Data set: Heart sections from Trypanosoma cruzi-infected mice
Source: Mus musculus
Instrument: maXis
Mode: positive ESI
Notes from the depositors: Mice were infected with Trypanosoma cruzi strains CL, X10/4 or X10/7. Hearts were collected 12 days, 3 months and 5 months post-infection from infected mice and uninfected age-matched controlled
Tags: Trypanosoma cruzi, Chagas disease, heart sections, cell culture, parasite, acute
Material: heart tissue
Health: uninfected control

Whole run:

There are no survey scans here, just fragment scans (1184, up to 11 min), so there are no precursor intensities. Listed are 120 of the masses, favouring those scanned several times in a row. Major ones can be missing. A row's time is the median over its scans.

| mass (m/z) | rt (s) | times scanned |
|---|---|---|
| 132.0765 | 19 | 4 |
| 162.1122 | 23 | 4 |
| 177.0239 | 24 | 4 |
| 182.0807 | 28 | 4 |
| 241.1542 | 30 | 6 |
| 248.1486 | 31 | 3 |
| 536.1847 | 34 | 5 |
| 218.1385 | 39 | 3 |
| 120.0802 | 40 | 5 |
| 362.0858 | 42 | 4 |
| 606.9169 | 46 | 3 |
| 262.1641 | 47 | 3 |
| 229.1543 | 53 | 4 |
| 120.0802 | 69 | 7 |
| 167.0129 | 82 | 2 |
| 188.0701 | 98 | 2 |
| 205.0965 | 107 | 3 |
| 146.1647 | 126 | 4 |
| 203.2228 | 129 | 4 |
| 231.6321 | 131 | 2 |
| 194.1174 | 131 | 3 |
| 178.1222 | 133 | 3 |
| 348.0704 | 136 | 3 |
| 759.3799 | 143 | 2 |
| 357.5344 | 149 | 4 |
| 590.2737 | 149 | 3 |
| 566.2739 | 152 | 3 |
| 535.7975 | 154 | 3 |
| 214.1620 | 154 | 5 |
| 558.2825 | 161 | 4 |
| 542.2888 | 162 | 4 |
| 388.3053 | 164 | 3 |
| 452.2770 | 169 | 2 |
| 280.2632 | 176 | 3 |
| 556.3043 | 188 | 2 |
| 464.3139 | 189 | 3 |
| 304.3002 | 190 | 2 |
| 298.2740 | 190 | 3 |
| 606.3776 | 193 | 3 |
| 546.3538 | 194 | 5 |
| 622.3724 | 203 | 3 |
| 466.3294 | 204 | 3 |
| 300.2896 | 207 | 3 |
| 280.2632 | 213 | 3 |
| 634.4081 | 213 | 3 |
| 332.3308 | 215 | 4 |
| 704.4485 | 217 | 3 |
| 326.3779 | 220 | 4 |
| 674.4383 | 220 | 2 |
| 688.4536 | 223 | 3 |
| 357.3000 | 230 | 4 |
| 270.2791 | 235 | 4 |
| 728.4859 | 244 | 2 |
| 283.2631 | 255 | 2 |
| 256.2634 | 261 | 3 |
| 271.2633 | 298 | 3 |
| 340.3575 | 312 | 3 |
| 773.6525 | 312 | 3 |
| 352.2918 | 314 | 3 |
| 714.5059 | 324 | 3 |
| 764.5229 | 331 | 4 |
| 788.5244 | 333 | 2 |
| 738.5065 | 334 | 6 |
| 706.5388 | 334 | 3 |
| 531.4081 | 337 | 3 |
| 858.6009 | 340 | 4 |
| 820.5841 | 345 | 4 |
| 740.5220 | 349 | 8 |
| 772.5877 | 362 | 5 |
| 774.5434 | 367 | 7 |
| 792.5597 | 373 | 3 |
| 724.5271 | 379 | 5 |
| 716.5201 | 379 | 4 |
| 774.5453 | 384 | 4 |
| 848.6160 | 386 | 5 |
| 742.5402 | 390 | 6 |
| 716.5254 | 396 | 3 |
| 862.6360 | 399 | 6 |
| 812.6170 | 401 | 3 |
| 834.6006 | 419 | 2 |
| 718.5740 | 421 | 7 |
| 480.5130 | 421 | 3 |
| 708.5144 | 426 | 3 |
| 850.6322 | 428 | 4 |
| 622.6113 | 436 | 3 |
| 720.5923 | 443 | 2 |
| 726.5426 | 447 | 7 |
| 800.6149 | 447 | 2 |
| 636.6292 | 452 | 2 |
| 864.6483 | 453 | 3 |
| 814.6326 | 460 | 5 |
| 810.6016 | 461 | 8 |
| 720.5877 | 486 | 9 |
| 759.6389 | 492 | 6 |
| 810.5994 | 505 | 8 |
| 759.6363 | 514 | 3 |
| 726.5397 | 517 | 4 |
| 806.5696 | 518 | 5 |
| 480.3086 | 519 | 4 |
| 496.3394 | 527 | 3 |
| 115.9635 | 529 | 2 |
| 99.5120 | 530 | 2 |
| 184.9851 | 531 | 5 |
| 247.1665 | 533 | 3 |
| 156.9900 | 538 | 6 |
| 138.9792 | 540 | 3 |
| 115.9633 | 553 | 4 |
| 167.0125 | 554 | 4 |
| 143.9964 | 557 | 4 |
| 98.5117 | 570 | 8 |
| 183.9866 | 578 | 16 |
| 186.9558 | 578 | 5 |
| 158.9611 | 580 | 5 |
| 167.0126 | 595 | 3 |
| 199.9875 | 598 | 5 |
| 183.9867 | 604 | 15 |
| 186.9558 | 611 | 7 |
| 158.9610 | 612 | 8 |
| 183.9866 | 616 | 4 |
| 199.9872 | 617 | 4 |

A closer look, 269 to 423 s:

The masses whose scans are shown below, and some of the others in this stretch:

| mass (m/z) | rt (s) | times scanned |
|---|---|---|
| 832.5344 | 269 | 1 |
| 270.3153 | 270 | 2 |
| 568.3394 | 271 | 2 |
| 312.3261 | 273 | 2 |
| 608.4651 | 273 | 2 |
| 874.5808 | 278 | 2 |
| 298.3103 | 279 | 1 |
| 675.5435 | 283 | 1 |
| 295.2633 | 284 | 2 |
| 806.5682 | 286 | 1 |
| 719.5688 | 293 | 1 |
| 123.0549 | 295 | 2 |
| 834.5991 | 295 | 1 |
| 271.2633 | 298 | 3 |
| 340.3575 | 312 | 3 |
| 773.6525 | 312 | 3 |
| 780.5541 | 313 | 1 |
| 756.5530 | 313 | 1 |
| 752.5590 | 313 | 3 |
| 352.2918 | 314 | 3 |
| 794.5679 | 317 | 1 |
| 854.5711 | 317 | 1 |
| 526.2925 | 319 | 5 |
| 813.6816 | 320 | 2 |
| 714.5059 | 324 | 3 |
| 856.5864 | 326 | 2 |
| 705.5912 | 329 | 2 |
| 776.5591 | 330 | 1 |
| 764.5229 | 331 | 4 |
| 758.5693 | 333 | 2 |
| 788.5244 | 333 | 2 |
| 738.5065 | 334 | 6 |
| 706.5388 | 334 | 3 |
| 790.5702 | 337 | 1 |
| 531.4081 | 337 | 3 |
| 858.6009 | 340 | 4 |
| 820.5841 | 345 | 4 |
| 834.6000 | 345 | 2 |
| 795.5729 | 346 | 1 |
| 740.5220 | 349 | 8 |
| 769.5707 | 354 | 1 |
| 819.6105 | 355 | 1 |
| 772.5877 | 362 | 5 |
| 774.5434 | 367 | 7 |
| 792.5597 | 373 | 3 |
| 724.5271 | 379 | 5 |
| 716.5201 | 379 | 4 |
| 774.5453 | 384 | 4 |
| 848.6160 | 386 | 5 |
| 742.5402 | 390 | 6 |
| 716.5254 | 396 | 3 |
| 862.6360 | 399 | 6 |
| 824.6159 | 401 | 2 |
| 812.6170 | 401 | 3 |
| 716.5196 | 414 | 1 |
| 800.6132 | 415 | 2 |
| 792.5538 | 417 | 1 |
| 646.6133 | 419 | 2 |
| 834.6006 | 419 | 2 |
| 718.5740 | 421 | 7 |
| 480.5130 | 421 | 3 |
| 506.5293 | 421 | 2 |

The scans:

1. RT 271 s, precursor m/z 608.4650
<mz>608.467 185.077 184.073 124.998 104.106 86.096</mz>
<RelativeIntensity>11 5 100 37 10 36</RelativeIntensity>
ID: Level 3: LPC 24:0 | C32H66NO7P | [M+H]+.
Assigned peaks:
86.096 C5H12N+
104.106 C5H14NO+
608.467 C32H67NO7P+ (precursor)

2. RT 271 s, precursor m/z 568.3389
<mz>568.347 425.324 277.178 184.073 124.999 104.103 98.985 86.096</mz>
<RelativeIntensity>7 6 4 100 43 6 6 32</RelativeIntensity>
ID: A weak lead: LPC 22:6, C30H50NO7P, [M+H]+.
Assigned peaks:
86.096 C5H12N+
98.985 H4O4P+
277.178 C17H25O3+

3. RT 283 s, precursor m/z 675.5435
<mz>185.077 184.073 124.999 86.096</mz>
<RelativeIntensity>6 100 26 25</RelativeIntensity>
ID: SM 32:1;O2, C37H75N2O6P, [M+H]+; sphingomyelin by its class-specific fragments. Only the total of carbons and double bonds is known.
Assigned peaks:
86.096 C5H12N+

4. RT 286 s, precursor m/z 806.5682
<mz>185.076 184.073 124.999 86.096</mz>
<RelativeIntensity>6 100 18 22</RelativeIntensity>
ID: [M+H]+ of PC 38:6, C46H80NO8P (rule-based lipid annotation).
Assigned peaks:
86.096 C5H12N+

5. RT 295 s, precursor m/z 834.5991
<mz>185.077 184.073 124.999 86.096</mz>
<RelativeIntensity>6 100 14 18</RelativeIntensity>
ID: [M+H]+ of PC 40:6, C48H84NO8P.
Assigned peaks:
86.096 C5H12N+

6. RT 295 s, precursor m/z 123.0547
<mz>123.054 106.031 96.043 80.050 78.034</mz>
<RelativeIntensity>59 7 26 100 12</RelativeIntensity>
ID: Best structure, with high confidence: Nicotinamide, NC(=O)c1cccnc1 (C6H6N2O, [M+H]+). Likely class: Pyridines and derivatives.
Possible structures for C6H6N2O [M+H]+ (probability):
Nicotinamide, NC(=O)c1cccnc1: 0.90
not listed: 0.10
Assigned peaks:
78.034 C5H4N+ (CH3NO lost)
80.050 C5H6N+ (HNCO lost)
96.043 C5H6NO+ (HCN lost)
123.054 C6H7N2O+ (precursor)

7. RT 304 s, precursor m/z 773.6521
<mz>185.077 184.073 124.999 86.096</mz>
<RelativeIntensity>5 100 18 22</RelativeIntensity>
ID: [M+H]+ of SM 39:1;O2, C44H89N2O6P (rule-based lipid annotation).
Assigned peaks:
86.096 C5H12N+

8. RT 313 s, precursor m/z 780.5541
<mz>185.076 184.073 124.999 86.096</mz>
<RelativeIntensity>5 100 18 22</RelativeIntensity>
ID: [M+H]+ of PC 36:5, C44H78NO8P (rule-based lipid annotation).
Assigned peaks:
86.096 C5H12N+

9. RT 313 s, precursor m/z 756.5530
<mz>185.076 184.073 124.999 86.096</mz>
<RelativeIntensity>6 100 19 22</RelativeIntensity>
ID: PC 34:3, C42H78NO8P, [M+H]+; phosphatidylcholine by its class-specific fragments.
Assigned peaks:
86.096 C5H12N+

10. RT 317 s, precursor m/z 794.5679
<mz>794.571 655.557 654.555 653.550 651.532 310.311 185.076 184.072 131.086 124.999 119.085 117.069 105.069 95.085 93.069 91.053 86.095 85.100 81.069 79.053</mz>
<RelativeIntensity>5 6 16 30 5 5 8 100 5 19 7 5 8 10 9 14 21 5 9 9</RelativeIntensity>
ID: Ion formula C45H81NO8P+; adduct and structure open. Likely class: Glycerophospholipids.
Assigned peaks:
79.053 C6H7+
81.069 C6H9+
85.100 C6H13+
86.095 C5H12N+
91.053 C7H7+
93.069 C7H9+
95.085 C7H11+
105.069 C8H9+
117.069 C9H9+
119.085 C9H11+
131.086 C10H11+
310.311 C20H40NO+
653.550 C43H73O4+ (C2H8NO4P lost)
654.555 C39H77NO4P+ (C6H4O4 lost)
794.571 C45H81NO8P+ (precursor)

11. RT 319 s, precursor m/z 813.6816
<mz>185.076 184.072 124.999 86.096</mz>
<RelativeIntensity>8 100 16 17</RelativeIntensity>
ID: [M+H]+ of SM 42:2;O2, C47H93N2O6P (rule-based lipid annotation).
Assigned peaks:
86.096 C5H12N+

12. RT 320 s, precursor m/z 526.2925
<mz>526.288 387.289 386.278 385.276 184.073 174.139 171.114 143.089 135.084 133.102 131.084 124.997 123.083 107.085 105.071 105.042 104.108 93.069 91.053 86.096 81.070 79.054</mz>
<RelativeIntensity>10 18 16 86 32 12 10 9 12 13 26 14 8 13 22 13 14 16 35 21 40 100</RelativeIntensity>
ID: Ion formula C27H45NO7P+; adduct and structure open. Likely class: Glycerophospholipids.
Assigned peaks:
79.054 C6H7+
81.070 C6H9+
86.096 C5H12N+
91.053 C7H7+
93.069 C7H9+
107.085 C8H11+
131.084 C10H11+
133.102 C10H13+
387.289 C25H39O3+ (C2H6NO4P lost)
526.288 C27H45NO7P+ (precursor)

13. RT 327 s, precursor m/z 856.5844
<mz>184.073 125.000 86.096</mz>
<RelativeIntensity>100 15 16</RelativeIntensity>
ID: PC 42:9, C50H82NO8P, [M+H]+; phosphatidylcholine by its class-specific fragments.
Assigned peaks:
86.096 C5H12N+

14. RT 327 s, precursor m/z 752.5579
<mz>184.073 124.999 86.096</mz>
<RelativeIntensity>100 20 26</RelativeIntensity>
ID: Ion formula C43H79NO7P+; adduct and structure open. Likely class: Glycerophospholipids.
Assigned peaks:
86.096 C5H12N+

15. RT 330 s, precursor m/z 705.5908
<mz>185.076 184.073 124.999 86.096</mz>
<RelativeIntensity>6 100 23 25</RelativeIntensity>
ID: SM 34:0;O2, C39H81N2O6P, [M+H]+; sphingomyelin by its class-specific fragments.
Assigned peaks:
86.096 C5H12N+

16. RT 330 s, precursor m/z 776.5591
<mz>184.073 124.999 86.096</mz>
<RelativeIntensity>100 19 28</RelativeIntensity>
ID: Ion formula C45H79NO7P+; adduct and structure open. Likely class: Glycerophospholipids.
Assigned peaks:
86.096 C5H12N+

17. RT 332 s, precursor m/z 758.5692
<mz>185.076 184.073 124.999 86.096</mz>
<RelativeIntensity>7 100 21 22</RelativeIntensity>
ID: phosphatidylcholine; PC 34:2; C42H80NO8P; [M+H]+. Only the total of carbons and double bonds is known.
Assigned peaks:
86.096 C5H12N+

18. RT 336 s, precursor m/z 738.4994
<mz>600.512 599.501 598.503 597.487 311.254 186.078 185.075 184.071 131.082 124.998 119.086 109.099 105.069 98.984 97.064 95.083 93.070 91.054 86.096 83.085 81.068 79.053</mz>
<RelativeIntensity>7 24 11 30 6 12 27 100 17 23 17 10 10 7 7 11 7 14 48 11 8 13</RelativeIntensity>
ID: Ion formula C41H73NO8P+; adduct and structure open. Likely class: Glycerophospholipids.
Assigned peaks:
79.053 C6H7+
83.085 C6H11+
86.096 C5H12N+
91.054 C7H7+
93.070 C7H9+
97.064 C6H9O+
98.984 H4O4P+
105.069 C8H9+
119.086 C9H11+
311.254 C19H35O3+
597.487 C39H65O4+ (C2H8NO4P lost)
599.501 C39H67O4+ (C2H6NO4P lost)

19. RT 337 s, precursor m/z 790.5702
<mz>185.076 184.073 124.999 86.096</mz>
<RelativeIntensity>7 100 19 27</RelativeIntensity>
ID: Level 3: PC O-38:7 | C46H80NO7P | [M+H]+.
Assigned peaks:
86.096 C5H12N+

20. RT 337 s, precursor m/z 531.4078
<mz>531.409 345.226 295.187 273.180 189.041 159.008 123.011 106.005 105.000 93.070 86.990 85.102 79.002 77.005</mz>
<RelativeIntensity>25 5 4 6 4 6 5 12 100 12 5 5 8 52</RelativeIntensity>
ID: C30H59O5S+; most likely C30H58O5S as [M+H]+. No structure assigned. Likely class: Carboxylic acids and derivatives.
Assigned peaks:
77.005 C2H5OS+
85.102 C6H13+
86.990 C3H3OS+
93.070 C7H9+
105.000 C3H5O2S+
123.011 C3H7O3S+
531.409 C30H59O5S+ (precursor)

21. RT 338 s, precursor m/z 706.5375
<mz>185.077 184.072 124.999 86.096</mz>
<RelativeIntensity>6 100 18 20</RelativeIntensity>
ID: Level 3: PC 30:0 | C38H76NO8P | [M+H]+.
Assigned peaks:
86.096 C5H12N+

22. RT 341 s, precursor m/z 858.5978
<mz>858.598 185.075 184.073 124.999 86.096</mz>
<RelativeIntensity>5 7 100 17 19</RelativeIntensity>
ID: PC 42:8, C50H84NO8P, [M+H]+; phosphatidylcholine by its class-specific fragments. Only the total of carbons and double bonds is known.
Assigned peaks:
86.096 C5H12N+
858.598 C50H85NO8P+ (precursor)

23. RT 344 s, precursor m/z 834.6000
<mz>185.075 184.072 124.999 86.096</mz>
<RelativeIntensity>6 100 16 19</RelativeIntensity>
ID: Fragments are those of a phosphatidylcholine. Mass fits PC 40:6, C48H84NO8P, as [M+H]+.
Assigned peaks:
86.096 C5H12N+

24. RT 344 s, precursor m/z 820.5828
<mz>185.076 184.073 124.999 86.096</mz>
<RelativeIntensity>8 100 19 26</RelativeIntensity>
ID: Ion formula C47H83NO8P+; adduct and structure open. Likely class: Glycerophospholipids.
Assigned peaks:
86.096 C5H12N+

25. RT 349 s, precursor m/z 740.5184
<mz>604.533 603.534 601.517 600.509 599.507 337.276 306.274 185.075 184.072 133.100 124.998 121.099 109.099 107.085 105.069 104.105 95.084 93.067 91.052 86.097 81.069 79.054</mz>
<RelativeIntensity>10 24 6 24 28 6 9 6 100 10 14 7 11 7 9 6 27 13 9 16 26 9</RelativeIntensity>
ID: Ion formula C41H75NO8P+; adduct and structure open. Likely class: Glycerophospholipids.
Assigned peaks:
79.054 C6H7+
81.069 C6H9+
86.097 C5H12N+
95.084 C7H11+
104.105 C5H14NO+
105.069 C8H9+
107.085 C8H11+
133.100 C10H13+
600.509 C35H71NO4P+ (C6H4O4 lost)
601.517 C39H69O4+ (C2H6NO4P lost)
603.534 C39H71O4+ (C2H4NO4P lost)

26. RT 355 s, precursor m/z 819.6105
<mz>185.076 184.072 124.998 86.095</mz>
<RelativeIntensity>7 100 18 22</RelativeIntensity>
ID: A weak lead: PC O-40:7, C48H84NO7P, [M+H]+. The selected precursor is its M+1 isotope peak.

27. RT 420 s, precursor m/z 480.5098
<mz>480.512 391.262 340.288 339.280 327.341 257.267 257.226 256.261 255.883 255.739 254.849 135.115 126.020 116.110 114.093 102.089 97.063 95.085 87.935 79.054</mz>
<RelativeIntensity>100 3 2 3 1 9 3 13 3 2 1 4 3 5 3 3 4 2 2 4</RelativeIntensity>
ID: Ion formula C32H66NO+; adduct and structure open. This scan alone may not settle the call.

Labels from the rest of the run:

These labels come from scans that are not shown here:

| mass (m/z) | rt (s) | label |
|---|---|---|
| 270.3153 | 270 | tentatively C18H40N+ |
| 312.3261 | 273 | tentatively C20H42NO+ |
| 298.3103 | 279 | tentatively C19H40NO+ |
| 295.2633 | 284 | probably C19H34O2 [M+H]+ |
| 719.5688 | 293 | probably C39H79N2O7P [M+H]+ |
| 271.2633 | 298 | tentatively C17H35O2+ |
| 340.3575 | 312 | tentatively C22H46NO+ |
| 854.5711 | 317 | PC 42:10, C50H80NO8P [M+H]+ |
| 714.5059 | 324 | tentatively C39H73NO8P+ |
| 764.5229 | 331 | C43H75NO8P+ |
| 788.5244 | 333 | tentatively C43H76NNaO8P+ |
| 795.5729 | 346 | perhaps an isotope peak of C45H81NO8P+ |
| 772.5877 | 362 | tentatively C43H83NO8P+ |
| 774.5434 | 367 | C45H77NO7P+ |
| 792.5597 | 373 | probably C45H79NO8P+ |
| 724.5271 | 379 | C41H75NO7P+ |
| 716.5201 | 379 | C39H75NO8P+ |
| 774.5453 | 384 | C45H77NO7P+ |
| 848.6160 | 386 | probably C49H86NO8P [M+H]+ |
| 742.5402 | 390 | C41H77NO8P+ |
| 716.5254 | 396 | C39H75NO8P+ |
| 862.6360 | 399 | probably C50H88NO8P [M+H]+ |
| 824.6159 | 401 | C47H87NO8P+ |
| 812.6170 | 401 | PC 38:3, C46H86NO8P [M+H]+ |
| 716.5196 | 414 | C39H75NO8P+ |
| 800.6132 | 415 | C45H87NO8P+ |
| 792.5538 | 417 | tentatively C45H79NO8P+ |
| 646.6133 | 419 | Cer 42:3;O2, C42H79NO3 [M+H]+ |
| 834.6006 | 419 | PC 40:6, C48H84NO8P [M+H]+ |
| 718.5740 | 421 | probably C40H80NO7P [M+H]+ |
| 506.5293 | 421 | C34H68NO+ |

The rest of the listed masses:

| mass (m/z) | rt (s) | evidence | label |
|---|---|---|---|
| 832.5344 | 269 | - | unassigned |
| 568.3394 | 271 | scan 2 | tentatively LPC 22:6, C30H50NO7P [M+H]+ |
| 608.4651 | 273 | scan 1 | LPC 24:0, C32H66NO7P [M+H]+ |
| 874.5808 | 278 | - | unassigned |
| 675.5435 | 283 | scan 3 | SM 32:1;O2, C37H75N2O6P [M+H]+ |
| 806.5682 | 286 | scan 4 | PC 38:6, C46H80NO8P [M+H]+ |
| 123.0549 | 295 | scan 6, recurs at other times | Nicotinamide, C6H6N2O [M+H]+ (perhaps background, or a peak's tail) |
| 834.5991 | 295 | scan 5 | PC 40:6, C48H84NO8P [M+H]+ |
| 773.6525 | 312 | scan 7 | SM 39:1;O2, C44H89N2O6P [M+H]+ |
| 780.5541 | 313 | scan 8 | PC 36:5, C44H78NO8P [M+H]+ |
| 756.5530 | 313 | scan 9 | PC 34:3, C42H78NO8P [M+H]+ |
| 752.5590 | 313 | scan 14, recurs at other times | C43H79NO7P+ (perhaps background, or a peak's tail) |
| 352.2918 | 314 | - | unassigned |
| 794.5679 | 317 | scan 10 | C45H81NO8P+ |
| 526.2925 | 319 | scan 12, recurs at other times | C27H45NO7P+ (perhaps background, or a peak's tail) |
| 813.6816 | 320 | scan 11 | SM 42:2;O2, C47H93N2O6P [M+H]+ |
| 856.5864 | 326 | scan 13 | PC 42:9, C50H82NO8P [M+H]+ |
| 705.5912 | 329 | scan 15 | SM 34:0;O2, C39H81N2O6P [M+H]+ |
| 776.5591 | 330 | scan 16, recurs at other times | C45H79NO7P+ (perhaps background, or a peak's tail) |
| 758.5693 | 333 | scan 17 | PC 34:2, C42H80NO8P [M+H]+ |
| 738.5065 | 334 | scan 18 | C41H73NO8P+ |
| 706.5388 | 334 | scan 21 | PC 30:0, C38H76NO8P [M+H]+ |
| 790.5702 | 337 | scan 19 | PC O-38:7, C46H80NO7P [M+H]+ |
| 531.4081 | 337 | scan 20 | probably C30H58O5S [M+H]+ |
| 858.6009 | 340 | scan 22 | PC 42:8, C50H84NO8P [M+H]+ |
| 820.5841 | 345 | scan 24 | C47H83NO8P+ |
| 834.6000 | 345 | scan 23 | PC 40:6, C48H84NO8P [M+H]+ |
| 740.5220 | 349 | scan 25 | C41H75NO8P+ |
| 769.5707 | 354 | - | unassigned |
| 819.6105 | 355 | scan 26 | perhaps an isotope peak of C48H85NO7P+ |
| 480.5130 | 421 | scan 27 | probably C32H66NO+ |